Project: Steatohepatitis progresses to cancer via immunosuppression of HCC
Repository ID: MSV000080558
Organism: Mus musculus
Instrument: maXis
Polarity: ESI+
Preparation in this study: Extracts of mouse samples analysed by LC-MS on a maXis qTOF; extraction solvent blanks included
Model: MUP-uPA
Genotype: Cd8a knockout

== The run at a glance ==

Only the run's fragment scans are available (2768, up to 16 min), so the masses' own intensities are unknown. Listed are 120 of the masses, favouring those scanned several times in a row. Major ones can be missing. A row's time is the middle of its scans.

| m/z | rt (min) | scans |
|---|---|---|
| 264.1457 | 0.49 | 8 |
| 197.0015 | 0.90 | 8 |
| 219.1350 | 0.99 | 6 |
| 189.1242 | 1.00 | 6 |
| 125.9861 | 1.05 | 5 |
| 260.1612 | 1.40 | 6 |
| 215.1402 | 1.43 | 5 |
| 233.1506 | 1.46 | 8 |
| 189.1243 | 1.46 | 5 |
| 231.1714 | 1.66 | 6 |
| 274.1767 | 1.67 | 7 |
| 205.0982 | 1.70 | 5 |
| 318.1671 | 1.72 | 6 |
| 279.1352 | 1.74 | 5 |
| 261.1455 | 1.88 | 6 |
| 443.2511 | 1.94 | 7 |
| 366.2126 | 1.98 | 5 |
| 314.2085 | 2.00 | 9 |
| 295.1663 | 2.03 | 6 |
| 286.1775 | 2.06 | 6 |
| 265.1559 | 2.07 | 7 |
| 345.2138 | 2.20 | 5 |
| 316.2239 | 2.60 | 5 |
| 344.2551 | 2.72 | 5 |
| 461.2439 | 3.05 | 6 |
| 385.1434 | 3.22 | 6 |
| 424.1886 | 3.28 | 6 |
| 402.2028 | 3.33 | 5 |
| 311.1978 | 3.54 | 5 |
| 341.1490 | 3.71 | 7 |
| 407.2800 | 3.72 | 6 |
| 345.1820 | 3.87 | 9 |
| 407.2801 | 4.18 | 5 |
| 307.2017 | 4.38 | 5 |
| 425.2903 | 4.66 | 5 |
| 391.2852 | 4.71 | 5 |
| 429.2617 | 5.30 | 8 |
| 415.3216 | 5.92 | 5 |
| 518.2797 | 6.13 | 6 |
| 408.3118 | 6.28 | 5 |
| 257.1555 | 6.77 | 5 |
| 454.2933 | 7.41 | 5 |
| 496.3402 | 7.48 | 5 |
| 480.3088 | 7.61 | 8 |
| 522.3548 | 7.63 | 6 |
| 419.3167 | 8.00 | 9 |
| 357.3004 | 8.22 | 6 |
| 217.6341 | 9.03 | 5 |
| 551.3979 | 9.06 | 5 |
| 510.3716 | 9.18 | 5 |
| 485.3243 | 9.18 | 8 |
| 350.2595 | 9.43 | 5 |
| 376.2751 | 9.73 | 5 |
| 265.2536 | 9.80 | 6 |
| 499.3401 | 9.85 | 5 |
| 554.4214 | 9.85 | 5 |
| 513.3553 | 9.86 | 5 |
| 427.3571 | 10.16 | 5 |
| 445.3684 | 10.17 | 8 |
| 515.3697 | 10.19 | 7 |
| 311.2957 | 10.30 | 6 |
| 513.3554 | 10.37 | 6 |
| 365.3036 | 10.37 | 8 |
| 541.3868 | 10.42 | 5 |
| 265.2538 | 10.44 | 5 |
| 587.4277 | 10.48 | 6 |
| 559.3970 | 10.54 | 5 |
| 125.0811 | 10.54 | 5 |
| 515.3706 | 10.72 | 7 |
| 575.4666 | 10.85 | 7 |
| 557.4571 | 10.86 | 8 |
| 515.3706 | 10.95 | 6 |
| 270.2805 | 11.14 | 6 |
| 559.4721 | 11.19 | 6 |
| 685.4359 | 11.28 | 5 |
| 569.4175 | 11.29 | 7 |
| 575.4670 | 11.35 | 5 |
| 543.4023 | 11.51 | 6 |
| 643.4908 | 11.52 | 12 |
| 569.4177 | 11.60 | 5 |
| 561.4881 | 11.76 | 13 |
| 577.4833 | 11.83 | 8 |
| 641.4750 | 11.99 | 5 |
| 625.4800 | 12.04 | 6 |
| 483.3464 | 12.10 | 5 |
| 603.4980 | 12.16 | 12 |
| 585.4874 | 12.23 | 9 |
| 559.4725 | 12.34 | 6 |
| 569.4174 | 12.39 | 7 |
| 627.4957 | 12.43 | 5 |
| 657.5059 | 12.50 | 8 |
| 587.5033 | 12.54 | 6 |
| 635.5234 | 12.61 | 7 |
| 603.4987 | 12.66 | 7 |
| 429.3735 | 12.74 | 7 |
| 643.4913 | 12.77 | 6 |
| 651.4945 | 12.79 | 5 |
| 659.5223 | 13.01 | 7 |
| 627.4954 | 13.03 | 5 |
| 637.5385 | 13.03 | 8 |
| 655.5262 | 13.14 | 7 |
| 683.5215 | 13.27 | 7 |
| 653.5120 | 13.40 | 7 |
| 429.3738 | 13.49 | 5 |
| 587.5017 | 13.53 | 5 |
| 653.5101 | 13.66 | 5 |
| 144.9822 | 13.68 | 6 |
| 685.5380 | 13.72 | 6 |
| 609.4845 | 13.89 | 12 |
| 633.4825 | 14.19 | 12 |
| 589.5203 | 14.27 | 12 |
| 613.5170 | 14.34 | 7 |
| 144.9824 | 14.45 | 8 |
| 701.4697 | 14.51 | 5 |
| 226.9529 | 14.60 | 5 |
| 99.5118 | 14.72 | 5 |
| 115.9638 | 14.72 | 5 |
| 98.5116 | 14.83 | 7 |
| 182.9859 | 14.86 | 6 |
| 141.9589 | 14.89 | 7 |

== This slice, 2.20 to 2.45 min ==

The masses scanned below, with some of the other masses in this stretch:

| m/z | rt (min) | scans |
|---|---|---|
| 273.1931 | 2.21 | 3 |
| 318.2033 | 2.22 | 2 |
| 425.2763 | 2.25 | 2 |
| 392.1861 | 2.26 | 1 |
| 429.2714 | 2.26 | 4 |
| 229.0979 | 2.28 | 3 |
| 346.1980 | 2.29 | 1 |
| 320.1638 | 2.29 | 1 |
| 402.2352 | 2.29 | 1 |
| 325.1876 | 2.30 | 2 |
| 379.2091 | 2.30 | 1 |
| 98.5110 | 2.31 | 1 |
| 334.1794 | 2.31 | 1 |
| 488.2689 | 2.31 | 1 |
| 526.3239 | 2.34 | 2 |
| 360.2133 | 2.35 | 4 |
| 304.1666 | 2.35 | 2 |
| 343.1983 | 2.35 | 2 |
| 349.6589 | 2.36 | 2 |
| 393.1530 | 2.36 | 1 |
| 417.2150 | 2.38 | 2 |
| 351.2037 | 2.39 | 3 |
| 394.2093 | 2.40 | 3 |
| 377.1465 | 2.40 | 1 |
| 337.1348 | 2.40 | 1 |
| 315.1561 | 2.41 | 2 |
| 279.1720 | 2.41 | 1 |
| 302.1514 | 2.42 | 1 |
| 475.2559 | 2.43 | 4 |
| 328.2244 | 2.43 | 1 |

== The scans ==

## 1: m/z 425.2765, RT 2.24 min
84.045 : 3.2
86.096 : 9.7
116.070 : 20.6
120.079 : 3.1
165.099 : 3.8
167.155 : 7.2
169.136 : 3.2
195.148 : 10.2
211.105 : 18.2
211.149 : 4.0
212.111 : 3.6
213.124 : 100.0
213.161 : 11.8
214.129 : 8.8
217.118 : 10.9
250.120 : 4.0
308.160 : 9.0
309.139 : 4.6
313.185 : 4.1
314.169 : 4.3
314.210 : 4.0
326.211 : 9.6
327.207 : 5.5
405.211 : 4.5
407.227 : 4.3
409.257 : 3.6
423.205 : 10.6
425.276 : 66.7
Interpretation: Best ion formula, uncertain: C21H37N4O5+.
Candidates for C21H36N4O5 [M+H]+, with the chance of each:
  CC(C)CC(N)C(=O)NC(C(=O)N1CCCC1C(=O)N1CCCC1C(=O)O)C(C)C: 0.10
  CCC(C)C(N)C(=O)NC(C(=O)N1CCCC1C(=O)N1CCCC1C(=O)O)C(C)C (in silico): 0.03
  not listed: 0.87
Peaks:
  m/z 86.096 C5H12N+
  m/z 167.155 C10H19N2+
  m/z 195.148 C11H19N2O+
  m/z 211.105 C5H15N4O5+
  m/z 211.149 C16H19+
  m/z 213.124 C10H17N2O3+
  m/z 213.161 C11H21N2O2+
  m/z 217.118 C9H17N2O4+
  m/z 250.120 C12H16N3O3+
  m/z 308.160 C15H22N3O4+
  m/z 327.207 C20H27N2O2+
  m/z 425.276 precursor

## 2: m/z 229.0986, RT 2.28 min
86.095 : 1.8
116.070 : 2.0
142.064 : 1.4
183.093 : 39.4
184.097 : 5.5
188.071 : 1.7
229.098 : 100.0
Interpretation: Tentatively CC1=NC(C(=O)O)Cc2c1[nH]c1ccccc21 (C13H12N2O2, [M+H]+). A better scan would help confirm this.
Candidates for C13H12N2O2 [M+H]+, with the chance of each:
  CC1=NC(C(=O)O)Cc2c1[nH]c1ccccc21: 0.56
  not listed: 0.44
Peaks:
  m/z 183.093 C12H11N2+ loss of CH2O2
  m/z 188.071 C11H10NO2+ loss of C2H3N
  m/z 229.098 precursor

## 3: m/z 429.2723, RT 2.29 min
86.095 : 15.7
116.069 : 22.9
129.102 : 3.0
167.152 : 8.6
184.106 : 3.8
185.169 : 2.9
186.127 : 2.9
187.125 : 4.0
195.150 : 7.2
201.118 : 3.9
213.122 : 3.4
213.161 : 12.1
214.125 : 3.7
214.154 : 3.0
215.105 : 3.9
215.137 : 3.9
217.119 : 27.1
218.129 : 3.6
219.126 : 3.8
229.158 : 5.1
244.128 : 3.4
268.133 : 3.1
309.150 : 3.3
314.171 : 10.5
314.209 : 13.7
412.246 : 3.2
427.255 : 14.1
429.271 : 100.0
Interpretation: Ion C20H37N4O6+, likely [M+H]+ of C20H36N4O6; structure open.
Peaks:
  m/z 129.102 C6H13N2O+
  m/z 186.127 C13H16N+
  m/z 195.150 C11H19N2O+
  m/z 213.161 C11H21N2O2+
  m/z 214.125 C14H16NO+
  m/z 214.154 C10H20N3O2+
  m/z 217.119 C9H17N2O4+
  m/z 218.129 C12H16N3O+
  m/z 244.128 C10H18N3O4+
  m/z 268.133 C17H18NO2+
  m/z 314.171 C14H24N3O5+
  m/z 314.209 C15H28N3O4+
  m/z 412.246 C20H34N3O6+ loss of NH3
  m/z 429.271 precursor

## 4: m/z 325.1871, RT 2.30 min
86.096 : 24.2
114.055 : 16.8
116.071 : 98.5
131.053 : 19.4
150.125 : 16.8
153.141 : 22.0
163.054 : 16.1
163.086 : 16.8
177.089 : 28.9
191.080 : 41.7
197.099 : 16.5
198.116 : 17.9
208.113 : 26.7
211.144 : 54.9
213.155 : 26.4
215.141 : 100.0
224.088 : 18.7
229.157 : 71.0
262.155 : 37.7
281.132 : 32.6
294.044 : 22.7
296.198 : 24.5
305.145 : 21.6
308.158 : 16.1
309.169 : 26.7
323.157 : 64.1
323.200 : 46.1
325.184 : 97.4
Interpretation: Fragments with one fitting formula: 116.071 C5H10NO2+, 86.096 C5H12N+. Possible markers: 86.096 (leucine or isoleucine immonium). Candidate ion formulas, none certain: C15H25N4O4+, score 0.40. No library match.

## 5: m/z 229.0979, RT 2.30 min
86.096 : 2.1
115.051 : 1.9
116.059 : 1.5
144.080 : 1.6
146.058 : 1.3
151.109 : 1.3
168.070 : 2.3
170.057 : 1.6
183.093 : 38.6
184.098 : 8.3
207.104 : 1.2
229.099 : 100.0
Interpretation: Tentatively CC1=NC(C(=O)O)Cc2c1[nH]c1ccccc21 (C13H12N2O2, [M+H]+). A better scan would help confirm this.
Candidates for C13H12N2O2 [M+H]+, with the chance of each:
  CC1=NC(C(=O)O)Cc2c1[nH]c1ccccc21: 0.56
  not listed: 0.44
Peaks:
  m/z 115.051 C4H7N2O2+
  m/z 144.080 C10H10N+ loss of C3H3NO2
  m/z 183.093 C12H11N2+ loss of CH2O2
  m/z 229.099 precursor

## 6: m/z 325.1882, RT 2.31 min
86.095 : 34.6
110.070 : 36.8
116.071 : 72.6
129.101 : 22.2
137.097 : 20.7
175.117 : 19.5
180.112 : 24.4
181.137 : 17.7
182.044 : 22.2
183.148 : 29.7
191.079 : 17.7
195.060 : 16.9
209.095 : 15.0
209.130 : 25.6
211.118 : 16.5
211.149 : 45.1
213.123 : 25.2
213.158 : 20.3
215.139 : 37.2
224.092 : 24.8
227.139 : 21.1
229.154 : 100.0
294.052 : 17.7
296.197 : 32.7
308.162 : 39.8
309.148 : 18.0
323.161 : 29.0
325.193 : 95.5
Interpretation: Mass differences fit NH3 to 308.162. Fragments with one fitting formula: 137.097 C9H13O+, 116.071 C5H10NO2+. No confident formula. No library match.

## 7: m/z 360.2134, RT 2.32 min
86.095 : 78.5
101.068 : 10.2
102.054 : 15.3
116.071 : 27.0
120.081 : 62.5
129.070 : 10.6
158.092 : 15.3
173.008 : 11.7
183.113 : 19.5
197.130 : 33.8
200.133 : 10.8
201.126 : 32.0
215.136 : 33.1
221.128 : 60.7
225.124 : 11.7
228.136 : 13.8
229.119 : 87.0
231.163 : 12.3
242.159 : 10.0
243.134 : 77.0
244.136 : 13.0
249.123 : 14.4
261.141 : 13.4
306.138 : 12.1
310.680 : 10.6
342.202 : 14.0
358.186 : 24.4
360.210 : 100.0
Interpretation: Best ion formula, uncertain: C16H30N3O6+.
Peaks:
  m/z 86.095 C5H12N+
  m/z 116.071 C5H10NO2+
  m/z 120.081 C8H10N+
  m/z 129.070 C10H9+
  m/z 158.092 C6H12N3O2+
  m/z 173.008 C6H5O6+
  m/z 183.113 C9H15N2O2+
  m/z 197.130 C10H17N2O2+
  m/z 201.126 C14H17O+
  m/z 225.124 C11H17N2O3+
  m/z 229.119 C10H17N2O4+
  m/z 243.134 C11H19N2O4+
  m/z 249.123 C13H17N2O3+
  m/z 342.202 C16H28N3O5+ loss of H2O
  m/z 360.210 precursor

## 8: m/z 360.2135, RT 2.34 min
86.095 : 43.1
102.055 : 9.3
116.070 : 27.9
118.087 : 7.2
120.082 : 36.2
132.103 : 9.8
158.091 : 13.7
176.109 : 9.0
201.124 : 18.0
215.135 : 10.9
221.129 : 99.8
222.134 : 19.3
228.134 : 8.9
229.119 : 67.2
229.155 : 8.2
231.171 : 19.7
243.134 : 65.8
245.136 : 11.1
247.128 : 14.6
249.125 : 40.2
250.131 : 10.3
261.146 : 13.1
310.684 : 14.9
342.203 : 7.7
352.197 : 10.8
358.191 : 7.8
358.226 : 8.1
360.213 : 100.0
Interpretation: Best ion formula, uncertain: C16H30N3O6+.
Peaks:
  m/z 86.095 C5H12N+
  m/z 102.055 C4H8NO2+
  m/z 116.070 C5H10NO2+
  m/z 118.087 C5H12NO2+
  m/z 120.082 C8H10N+
  m/z 132.103 C6H14NO2+
  m/z 201.124 C9H17N2O3+
  m/z 228.134 C10H18N3O3+
  m/z 229.119 C10H17N2O4+
  m/z 229.155 C11H21N2O3+
  m/z 231.171 C11H23N2O3+
  m/z 243.134 C11H19N2O4+
  m/z 247.128 C10H19N2O5+
  m/z 249.125 C13H17N2O3+
  m/z 261.146 C11H21N2O5+ loss of C5H9NO
  m/z 342.203 C16H28N3O5+ loss of H2O
  m/z 360.213 precursor

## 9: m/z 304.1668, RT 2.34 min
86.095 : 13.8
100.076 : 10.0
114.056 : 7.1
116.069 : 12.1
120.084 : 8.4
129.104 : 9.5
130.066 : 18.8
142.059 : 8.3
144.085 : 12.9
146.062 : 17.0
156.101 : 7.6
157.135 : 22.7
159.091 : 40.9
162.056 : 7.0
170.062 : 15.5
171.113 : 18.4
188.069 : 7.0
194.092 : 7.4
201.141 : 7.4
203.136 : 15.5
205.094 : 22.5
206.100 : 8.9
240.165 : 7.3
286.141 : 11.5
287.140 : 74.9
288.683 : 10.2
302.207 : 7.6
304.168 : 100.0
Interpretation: Ion C16H22N3O3+, likely [M+H]+ of C16H21N3O3; structure open. Likely class: Carboxylic acids and derivatives.
Candidates for C16H21N3O3 [M+H]+, with the chance of each:
  Val-trp, CC(C)C(N)C(=O)NC(Cc1c[nH]c2ccccc12)C(=O)O: 0.13
  2-(2-aminopentanoylamino)-3-(1H-indol-3-yl)propanoic acid, CCCC(N)C(=O)NC(Cc1c[nH]c2ccccc12)C(=O)O: 0.09
  tryptophylvaline, CC(C)C(NC(=O)C(N)Cc1c[nH]c2ccccc12)C(=O)O: 0.07
  CCCC(NC(=O)C(N)Cc1c[nH]c2ccccc12)C(=O)O (in silico): 0.03
  not listed: 0.68
Peaks:
  m/z 100.076 C5H10NO+
  m/z 114.056 C5H8NO2+
  m/z 130.066 C9H8N+
  m/z 156.101 C8H14NO2+
  m/z 157.135 C8H17N2O+
  m/z 159.091 C10H11N2+
  m/z 162.056 C9H8NO2+
  m/z 171.113 C8H15N2O2+
  m/z 194.092 C9H12N3O2+
  m/z 287.140 C16H19N2O3+ loss of NH3
  m/z 304.168 precursor

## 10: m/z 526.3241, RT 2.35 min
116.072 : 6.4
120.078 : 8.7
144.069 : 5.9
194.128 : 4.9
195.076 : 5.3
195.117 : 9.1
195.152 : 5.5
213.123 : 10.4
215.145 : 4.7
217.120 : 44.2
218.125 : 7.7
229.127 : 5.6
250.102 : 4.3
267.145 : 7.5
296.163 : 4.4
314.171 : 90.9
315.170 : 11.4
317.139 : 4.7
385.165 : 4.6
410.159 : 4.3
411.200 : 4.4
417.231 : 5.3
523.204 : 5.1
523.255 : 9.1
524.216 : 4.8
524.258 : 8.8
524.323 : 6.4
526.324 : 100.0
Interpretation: Ion C25H44N5O7+, likely [M+H]+ of C25H43N5O7; structure open. A better scan would help confirm this.
Candidates for C25H43N5O7 [M+H]+, with the chance of each:
  CCC(C)C(NC(=O)C(N)C(C)C)C(=O)N1CCCC1C(=O)N1CCCC1C(=O)NC(C(=O)O)C(C)O (in silico): 0.09
  CC(C)CC(NC(=O)C(N)C(C)C)C(=O)N1CCCC1C(=O)N1CCCC1C(=O)NC(C(=O)O)C(C)O (in silico): 0.06
  not listed: 0.85
Peaks:
  m/z 116.072 C5H10NO2+
  m/z 120.078 C3H10N3O2+
  m/z 194.128 C10H16N3O+
  m/z 195.076 C9H11N2O3+
  m/z 195.117 C15H15+
  m/z 215.145 C15H19O+
  m/z 217.120 C9H17N2O4+
  m/z 296.163 C14H22N3O4+
  m/z 314.171 C14H24N3O5+
  m/z 315.170 C13H23N4O5+
  m/z 526.324 precursor

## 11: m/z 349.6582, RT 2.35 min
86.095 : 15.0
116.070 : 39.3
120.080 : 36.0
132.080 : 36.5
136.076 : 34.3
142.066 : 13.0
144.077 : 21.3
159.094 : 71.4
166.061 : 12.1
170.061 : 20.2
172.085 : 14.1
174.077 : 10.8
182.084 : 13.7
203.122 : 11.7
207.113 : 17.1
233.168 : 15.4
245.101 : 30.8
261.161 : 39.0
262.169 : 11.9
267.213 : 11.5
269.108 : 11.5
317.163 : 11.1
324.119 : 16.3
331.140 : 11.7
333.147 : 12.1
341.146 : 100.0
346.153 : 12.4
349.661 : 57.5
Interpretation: Fragments with one fitting formula: 142.066 C10H8N+, 116.070 C5H10NO2+. No confident formula. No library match.

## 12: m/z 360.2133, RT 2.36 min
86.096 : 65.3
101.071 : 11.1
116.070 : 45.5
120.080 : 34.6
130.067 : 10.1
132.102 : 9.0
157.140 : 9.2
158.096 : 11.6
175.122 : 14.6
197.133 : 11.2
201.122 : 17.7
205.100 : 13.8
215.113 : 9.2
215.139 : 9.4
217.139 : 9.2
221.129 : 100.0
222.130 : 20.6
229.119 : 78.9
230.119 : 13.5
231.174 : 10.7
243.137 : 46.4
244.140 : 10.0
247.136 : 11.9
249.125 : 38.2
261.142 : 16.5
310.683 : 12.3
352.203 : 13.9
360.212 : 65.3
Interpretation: Ion C16H30N3O6+, likely [M+H]+ of C16H29N3O6; structure open. A better scan would help confirm this.
Peaks:
  m/z 86.096 C5H12N+
  m/z 101.071 C4H9N2O+
  m/z 116.070 C5H10NO2+
  m/z 132.102 C6H14NO2+
  m/z 158.096 C11H12N+
  m/z 197.133 C15H17+
  m/z 215.139 C10H19N2O3+
  m/z 229.119 C10H17N2O4+
  m/z 230.119 C14H16NO2+
  m/z 247.136 C15H19O3+
  m/z 249.125 C13H17N2O3+
  m/z 360.212 precursor

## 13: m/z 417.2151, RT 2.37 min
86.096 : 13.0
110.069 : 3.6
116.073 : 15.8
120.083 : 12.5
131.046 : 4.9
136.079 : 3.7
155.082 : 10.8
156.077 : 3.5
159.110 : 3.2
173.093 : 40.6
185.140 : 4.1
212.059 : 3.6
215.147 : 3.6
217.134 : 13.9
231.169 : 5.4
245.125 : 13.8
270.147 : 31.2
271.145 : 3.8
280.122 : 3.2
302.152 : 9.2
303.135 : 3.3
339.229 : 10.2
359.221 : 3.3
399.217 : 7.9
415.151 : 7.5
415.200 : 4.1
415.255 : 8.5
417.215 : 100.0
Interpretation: Ion C21H29N4O5+, likely [M+H]+ of C21H28N4O5; structure open.
Candidates for C21H28N4O5 [M+H]+, with the chance of each:
  NC(Cc1ccccc1)C(=O)N1CCCC1C(=O)NCC(=O)N1CCCC1C(=O)O: 0.20
  O=C(O)CNC(=O)C1CCCN1C(=O)C(Cc1ccccc1)NC(=O)C1CCCN1: 0.10
  O=C(NC(Cc1ccccc1)C(=O)NCC(=O)N1CCCC1C(=O)O)C1CCCN1 (in silico): 0.05
  not listed: 0.65
Peaks:
  m/z 86.096 C5H12N+
  m/z 131.046 C4H7N2O3+
  m/z 155.082 C7H11N2O2+
  m/z 156.077 C6H10N3O2+
  m/z 173.093 C7H13N2O3+
  m/z 185.140 C8H17N4O+
  m/z 217.134 C13H17N2O+
  m/z 231.169 C11H23N2O3+
  m/z 245.125 C9H17N4O4+
  m/z 271.145 C16H19N2O2+
  m/z 303.135 C16H19N2O4+
  m/z 417.215 precursor

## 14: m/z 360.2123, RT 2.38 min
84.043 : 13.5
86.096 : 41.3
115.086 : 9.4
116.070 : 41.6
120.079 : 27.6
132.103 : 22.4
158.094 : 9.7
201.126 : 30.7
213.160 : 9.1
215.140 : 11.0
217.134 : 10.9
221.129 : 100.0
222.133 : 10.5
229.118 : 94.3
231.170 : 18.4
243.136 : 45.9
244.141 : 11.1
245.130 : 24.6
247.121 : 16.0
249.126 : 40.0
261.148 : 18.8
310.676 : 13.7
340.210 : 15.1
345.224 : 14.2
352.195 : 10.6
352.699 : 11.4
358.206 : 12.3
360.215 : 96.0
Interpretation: Ion C16H30N3O6+, likely [M+H]+ of C16H29N3O6; structure open. A better scan would help confirm this.
Peaks:
  m/z 84.043 C4H6NO+
  m/z 86.096 C5H12N+
  m/z 115.086 C5H11N2O+
  m/z 116.070 C5H10NO2+
  m/z 132.103 C6H14NO2+
  m/z 201.126 C14H17O+
  m/z 213.160 C11H21N2O2+
  m/z 215.140 C10H19N2O3+
  m/z 217.134 C13H17N2O+
  m/z 229.118 C10H17N2O4+
  m/z 231.170 C11H23N2O3+
  m/z 243.136 C11H19N2O4+
  m/z 245.130 C14H17N2O2+
  m/z 249.126 C13H17N2O3+
  m/z 360.215 precursor

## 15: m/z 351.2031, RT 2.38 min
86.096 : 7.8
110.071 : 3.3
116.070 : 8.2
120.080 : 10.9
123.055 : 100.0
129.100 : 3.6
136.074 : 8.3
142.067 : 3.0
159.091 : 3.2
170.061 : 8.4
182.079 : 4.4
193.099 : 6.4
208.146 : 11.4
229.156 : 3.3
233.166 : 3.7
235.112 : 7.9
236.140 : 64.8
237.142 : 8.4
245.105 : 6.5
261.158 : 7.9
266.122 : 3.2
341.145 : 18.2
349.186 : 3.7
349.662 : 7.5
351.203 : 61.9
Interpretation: Best ion formula, uncertain: C17H27N4O4+.
Peaks:
  m/z 86.096 C5H12N+
  m/z 116.070 C5H10NO2+
  m/z 123.055 C6H7N2O+
  m/z 170.061 C11H8NO+
  m/z 193.099 C10H13N2O2+
  m/z 208.146 C11H18N3O+
  m/z 236.140 C12H18N3O2+
  m/z 261.158 C10H21N4O4+ loss of C7H6
  m/z 351.203 precursor

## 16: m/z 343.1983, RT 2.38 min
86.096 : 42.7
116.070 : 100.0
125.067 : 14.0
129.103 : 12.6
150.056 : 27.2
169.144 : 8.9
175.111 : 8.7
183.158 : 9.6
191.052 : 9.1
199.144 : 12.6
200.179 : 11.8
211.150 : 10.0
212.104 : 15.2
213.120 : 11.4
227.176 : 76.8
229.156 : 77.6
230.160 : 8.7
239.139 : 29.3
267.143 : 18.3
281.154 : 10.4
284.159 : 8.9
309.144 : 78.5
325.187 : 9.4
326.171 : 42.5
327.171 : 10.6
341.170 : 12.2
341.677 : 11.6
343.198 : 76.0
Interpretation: Best ion formula, uncertain: C15H27N4O5+.
Candidates for C15H26N4O5 [M+H]+, with the chance of each:
  Asn-Leu-Pro, CC(C)CC(NC(=O)C(N)CC(N)=O)C(=O)N1CCCC1C(=O)O: 0.14
  Leu-Asn-Pro, CC(C)CC(N)C(=O)NC(CC(N)=O)C(=O)N1CCCC1C(=O)O: 0.09
  Asn-Ile-Pro, CCC(C)C(NC(=O)C(N)CC(N)=O)C(=O)N1CCCC1C(=O)O: 0.09
  Asn-Pro-Ile, CCC(C)C(NC(=O)C1CCCN1C(=O)C(N)CC(N)=O)C(=O)O: 0.08
  not listed: 0.60
Peaks:
  m/z 86.096 C5H12N+
  m/z 116.070 C5H10NO2+
  m/z 129.103 C6H13N2O+
  m/z 150.056 C8H8NO2+
  m/z 169.144 C8H17N4+
  m/z 175.111 C12H15O+
  m/z 199.144 C10H19N2O2+
  m/z 212.104 C9H14N3O3+
  m/z 213.120 C5H17N4O5+
  m/z 227.176 C12H23N2O2+
  m/z 229.156 C11H21N2O3+
  m/z 239.139 C12H19N2O3+
  m/z 284.159 C13H22N3O4+ loss of C2H5NO
  m/z 325.187 C15H25N4O4+ loss of H2O
  m/z 326.171 C15H24N3O5+ loss of NH3
  m/z 343.198 precursor

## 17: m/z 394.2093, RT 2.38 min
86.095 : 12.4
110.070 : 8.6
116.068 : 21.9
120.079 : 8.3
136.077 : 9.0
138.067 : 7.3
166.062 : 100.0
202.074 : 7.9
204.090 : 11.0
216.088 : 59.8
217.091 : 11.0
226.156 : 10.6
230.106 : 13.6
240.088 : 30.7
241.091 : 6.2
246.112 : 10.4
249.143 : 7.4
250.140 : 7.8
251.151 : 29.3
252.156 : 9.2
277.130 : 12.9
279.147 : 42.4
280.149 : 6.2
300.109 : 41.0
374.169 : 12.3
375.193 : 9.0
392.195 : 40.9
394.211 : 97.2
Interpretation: Ion C18H28N5O5+, likely [M+H]+ of C18H27N5O5; structure open.
Peaks:
  m/z 86.095 C5H12N+
  m/z 136.077 C8H10NO+
  m/z 138.067 C6H8N3O+
  m/z 166.062 C7H8N3O2+
  m/z 202.074 C9H8N5O+
  m/z 226.156 C11H20N3O2+
  m/z 240.088 C11H14NO5+
  m/z 250.140 C9H20N3O5+
  m/z 251.151 C12H19N4O2+
  m/z 277.130 C13H17N4O3+
  m/z 279.147 C13H19N4O3+
  m/z 394.211 precursor

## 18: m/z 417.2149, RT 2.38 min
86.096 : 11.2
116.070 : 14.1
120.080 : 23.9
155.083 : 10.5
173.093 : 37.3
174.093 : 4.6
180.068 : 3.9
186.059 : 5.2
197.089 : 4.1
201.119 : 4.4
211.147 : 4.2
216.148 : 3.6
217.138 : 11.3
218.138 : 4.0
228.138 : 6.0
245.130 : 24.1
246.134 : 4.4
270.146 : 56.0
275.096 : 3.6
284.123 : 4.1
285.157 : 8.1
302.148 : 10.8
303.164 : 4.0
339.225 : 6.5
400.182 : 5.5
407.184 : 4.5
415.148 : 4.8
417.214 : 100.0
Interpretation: Likely NC(Cc1ccccc1)C(=O)N1CCCC1C(=O)NCC(=O)N1CCCC1C(=O)O or a close isomer (C21H28N4O5, [M+H]+). Likely class: Polypeptides.
Peaks:
  m/z 86.096 C5H12N+
  m/z 116.070 C5H10NO2+
  m/z 120.080 C8H10N+
  m/z 155.083 C7H11N2O2+
  m/z 173.093 C7H13N2O3+
  m/z 174.093 C11H12NO+
  m/z 197.089 C4H13N4O5+
  m/z 228.138 C15H18NO+
  m/z 245.130 C14H17N2O2+
  m/z 270.146 C12H20N3O4+
  m/z 284.123 C12H18N3O5+
  m/z 285.157 C12H21N4O4+
  m/z 303.164 C19H19N4+
  m/z 417.214 precursor

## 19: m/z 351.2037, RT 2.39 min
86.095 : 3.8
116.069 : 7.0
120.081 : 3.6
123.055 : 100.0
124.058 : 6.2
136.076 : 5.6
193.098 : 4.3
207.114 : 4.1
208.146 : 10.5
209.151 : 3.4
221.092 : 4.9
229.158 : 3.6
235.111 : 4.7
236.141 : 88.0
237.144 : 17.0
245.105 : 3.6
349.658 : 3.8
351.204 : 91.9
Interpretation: Best ion formula, uncertain: C17H27N4O4+.
Peaks:
  m/z 123.055 C6H7N2O+
  m/z 136.076 C8H10NO+
  m/z 193.098 C10H13N2O2+
  m/z 207.114 C11H15N2O2+
  m/z 208.146 C11H18N3O+
  m/z 221.092 C11H13N2O3+
  m/z 236.141 C12H18N3O2+
  m/z 351.204 precursor

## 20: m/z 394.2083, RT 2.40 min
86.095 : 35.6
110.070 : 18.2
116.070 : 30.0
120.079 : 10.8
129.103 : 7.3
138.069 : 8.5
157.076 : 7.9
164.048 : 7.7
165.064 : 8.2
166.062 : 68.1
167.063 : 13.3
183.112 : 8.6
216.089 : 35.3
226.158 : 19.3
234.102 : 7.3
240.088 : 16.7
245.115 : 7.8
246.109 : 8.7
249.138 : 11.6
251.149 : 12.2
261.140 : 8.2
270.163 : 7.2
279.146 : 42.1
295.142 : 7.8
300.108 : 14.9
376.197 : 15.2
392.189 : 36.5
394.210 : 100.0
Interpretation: Ion C18H28N5O5+, likely [M+H]+ of C18H27N5O5; structure open. A better scan would help confirm this.
Peaks:
  m/z 116.070 C5H10NO2+
  m/z 129.103 C6H13N2O+
  m/z 157.076 C10H9N2+
  m/z 166.062 C7H8N3O2+
  m/z 183.112 C9H15N2O2+
  m/z 234.102 C15H12N3+
  m/z 240.088 C11H14NO5+
  m/z 245.115 C10H17N2O5+
  m/z 246.109 C9H16N3O5+
  m/z 249.138 C17H17N2+
  m/z 251.149 C12H19N4O2+
  m/z 270.163 C16H20N3O+
  m/z 279.146 C13H19N4O3+
  m/z 295.142 C13H19N4O4+ loss of C5H9NO
  m/z 376.197 C18H26N5O4+ loss of H2O
  m/z 394.210 precursor

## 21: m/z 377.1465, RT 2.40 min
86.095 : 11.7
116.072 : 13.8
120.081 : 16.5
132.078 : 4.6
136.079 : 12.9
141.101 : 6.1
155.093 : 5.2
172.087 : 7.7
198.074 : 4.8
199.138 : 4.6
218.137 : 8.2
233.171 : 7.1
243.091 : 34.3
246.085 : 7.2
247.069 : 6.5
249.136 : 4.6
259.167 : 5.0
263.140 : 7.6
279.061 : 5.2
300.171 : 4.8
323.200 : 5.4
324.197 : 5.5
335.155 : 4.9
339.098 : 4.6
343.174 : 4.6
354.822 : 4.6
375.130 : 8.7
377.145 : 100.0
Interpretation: Tentatively Riboflavin, Cc1cc2nc3c(=O)[nH]c(=O)nc-3n(CC(O)C(O)C(O)CO)c2cc1C (C17H20N4O6, [M+H]+).

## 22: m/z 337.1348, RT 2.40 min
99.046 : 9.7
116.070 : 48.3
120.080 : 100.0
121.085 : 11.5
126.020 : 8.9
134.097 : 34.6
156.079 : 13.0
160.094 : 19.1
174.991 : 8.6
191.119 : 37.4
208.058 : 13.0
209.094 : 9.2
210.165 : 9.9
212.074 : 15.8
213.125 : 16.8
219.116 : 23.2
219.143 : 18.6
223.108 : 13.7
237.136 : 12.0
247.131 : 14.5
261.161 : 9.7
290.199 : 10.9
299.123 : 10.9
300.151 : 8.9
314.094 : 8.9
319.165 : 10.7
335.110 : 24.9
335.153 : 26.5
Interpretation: Best ion formula, uncertain: C14H22N2NaO6+. This ion alone may not settle the call.
Peaks:
  m/z 99.046 C5H7O2+
  m/z 116.070 C5H10NO2+
  m/z 126.020 C5H4NO3+
  m/z 134.097 C9H12N+
  m/z 156.079 C9H11NNa+
  m/z 191.119 C11H15N2O+
  m/z 208.058 C8H11NNaO4+
  m/z 223.108 C11H15N2O3+

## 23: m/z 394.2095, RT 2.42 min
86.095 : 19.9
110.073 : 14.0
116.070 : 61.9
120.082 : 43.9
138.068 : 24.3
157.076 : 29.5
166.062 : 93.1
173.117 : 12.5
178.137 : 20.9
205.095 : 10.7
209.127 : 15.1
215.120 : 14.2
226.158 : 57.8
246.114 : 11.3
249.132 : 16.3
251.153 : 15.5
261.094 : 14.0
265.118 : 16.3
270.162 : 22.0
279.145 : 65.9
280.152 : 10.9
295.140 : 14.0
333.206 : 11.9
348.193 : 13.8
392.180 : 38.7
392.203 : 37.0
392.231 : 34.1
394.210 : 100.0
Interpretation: Ion C18H28N5O5+, likely [M+H]+ of C18H27N5O5; structure open. A better scan would help confirm this.
Peaks:
  m/z 110.073 C5H8N3+
  m/z 120.082 C8H10N+
  m/z 157.076 C10H9N2+
  m/z 166.062 C7H8N3O2+
  m/z 215.120 C13H15N2O+
  m/z 246.114 C14H16NO3+
  m/z 265.118 C13H17N2O4+
  m/z 270.162 C16H20N3O+
  m/z 279.145 C13H19N4O3+
  m/z 295.140 C13H19N4O4+ loss of C5H9NO
  m/z 394.210 precursor

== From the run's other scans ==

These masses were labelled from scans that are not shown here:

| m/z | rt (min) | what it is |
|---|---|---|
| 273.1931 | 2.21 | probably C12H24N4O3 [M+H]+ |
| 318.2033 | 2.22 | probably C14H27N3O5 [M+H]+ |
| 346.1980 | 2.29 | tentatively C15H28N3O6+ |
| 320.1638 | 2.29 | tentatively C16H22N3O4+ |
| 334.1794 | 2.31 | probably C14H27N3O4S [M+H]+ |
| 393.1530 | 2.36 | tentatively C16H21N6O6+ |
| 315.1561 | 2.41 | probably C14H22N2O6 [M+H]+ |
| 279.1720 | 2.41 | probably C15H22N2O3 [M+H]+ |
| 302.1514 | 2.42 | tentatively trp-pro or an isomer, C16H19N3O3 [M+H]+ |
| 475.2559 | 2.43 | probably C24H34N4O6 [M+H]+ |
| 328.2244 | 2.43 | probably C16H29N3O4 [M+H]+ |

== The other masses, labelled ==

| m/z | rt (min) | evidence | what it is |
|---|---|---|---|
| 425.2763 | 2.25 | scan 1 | tentatively C21H37N4O5+ |
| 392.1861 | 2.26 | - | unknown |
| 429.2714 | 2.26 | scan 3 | probably C20H36N4O6 [M+H]+ |
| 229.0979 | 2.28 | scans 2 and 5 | tentatively CC1=NC(C(=O)O)Cc2c1[nH]c1ccccc21, C13H12N2O2 [M+H]+ |
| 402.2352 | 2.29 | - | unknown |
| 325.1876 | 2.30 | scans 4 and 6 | unknown |
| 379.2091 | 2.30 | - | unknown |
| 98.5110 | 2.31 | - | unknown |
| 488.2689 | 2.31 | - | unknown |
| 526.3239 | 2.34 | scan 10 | probably C25H43N5O7 [M+H]+ |
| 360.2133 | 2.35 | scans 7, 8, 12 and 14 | probably C16H29N3O6 [M+H]+ |
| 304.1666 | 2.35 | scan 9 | probably C16H21N3O3 [M+H]+ |
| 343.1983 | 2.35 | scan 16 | tentatively C15H27N4O5+ |
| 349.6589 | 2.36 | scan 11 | unknown |
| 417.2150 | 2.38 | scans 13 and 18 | likely NC(Cc1ccccc1)C(=O)N1CCCC1C(=O)NCC(=O)N1CCCC1C(=O)O or an isomer, C21H28N4O5 [M+H]+ |
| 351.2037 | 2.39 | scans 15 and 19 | tentatively C17H27N4O4+ |
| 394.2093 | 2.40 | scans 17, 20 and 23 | probably C18H27N5O5 [M+H]+ |
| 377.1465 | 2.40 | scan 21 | tentatively Riboflavin, C17H20N4O6 [M+H]+ |
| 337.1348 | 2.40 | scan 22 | tentatively C14H22N2NaO6+ |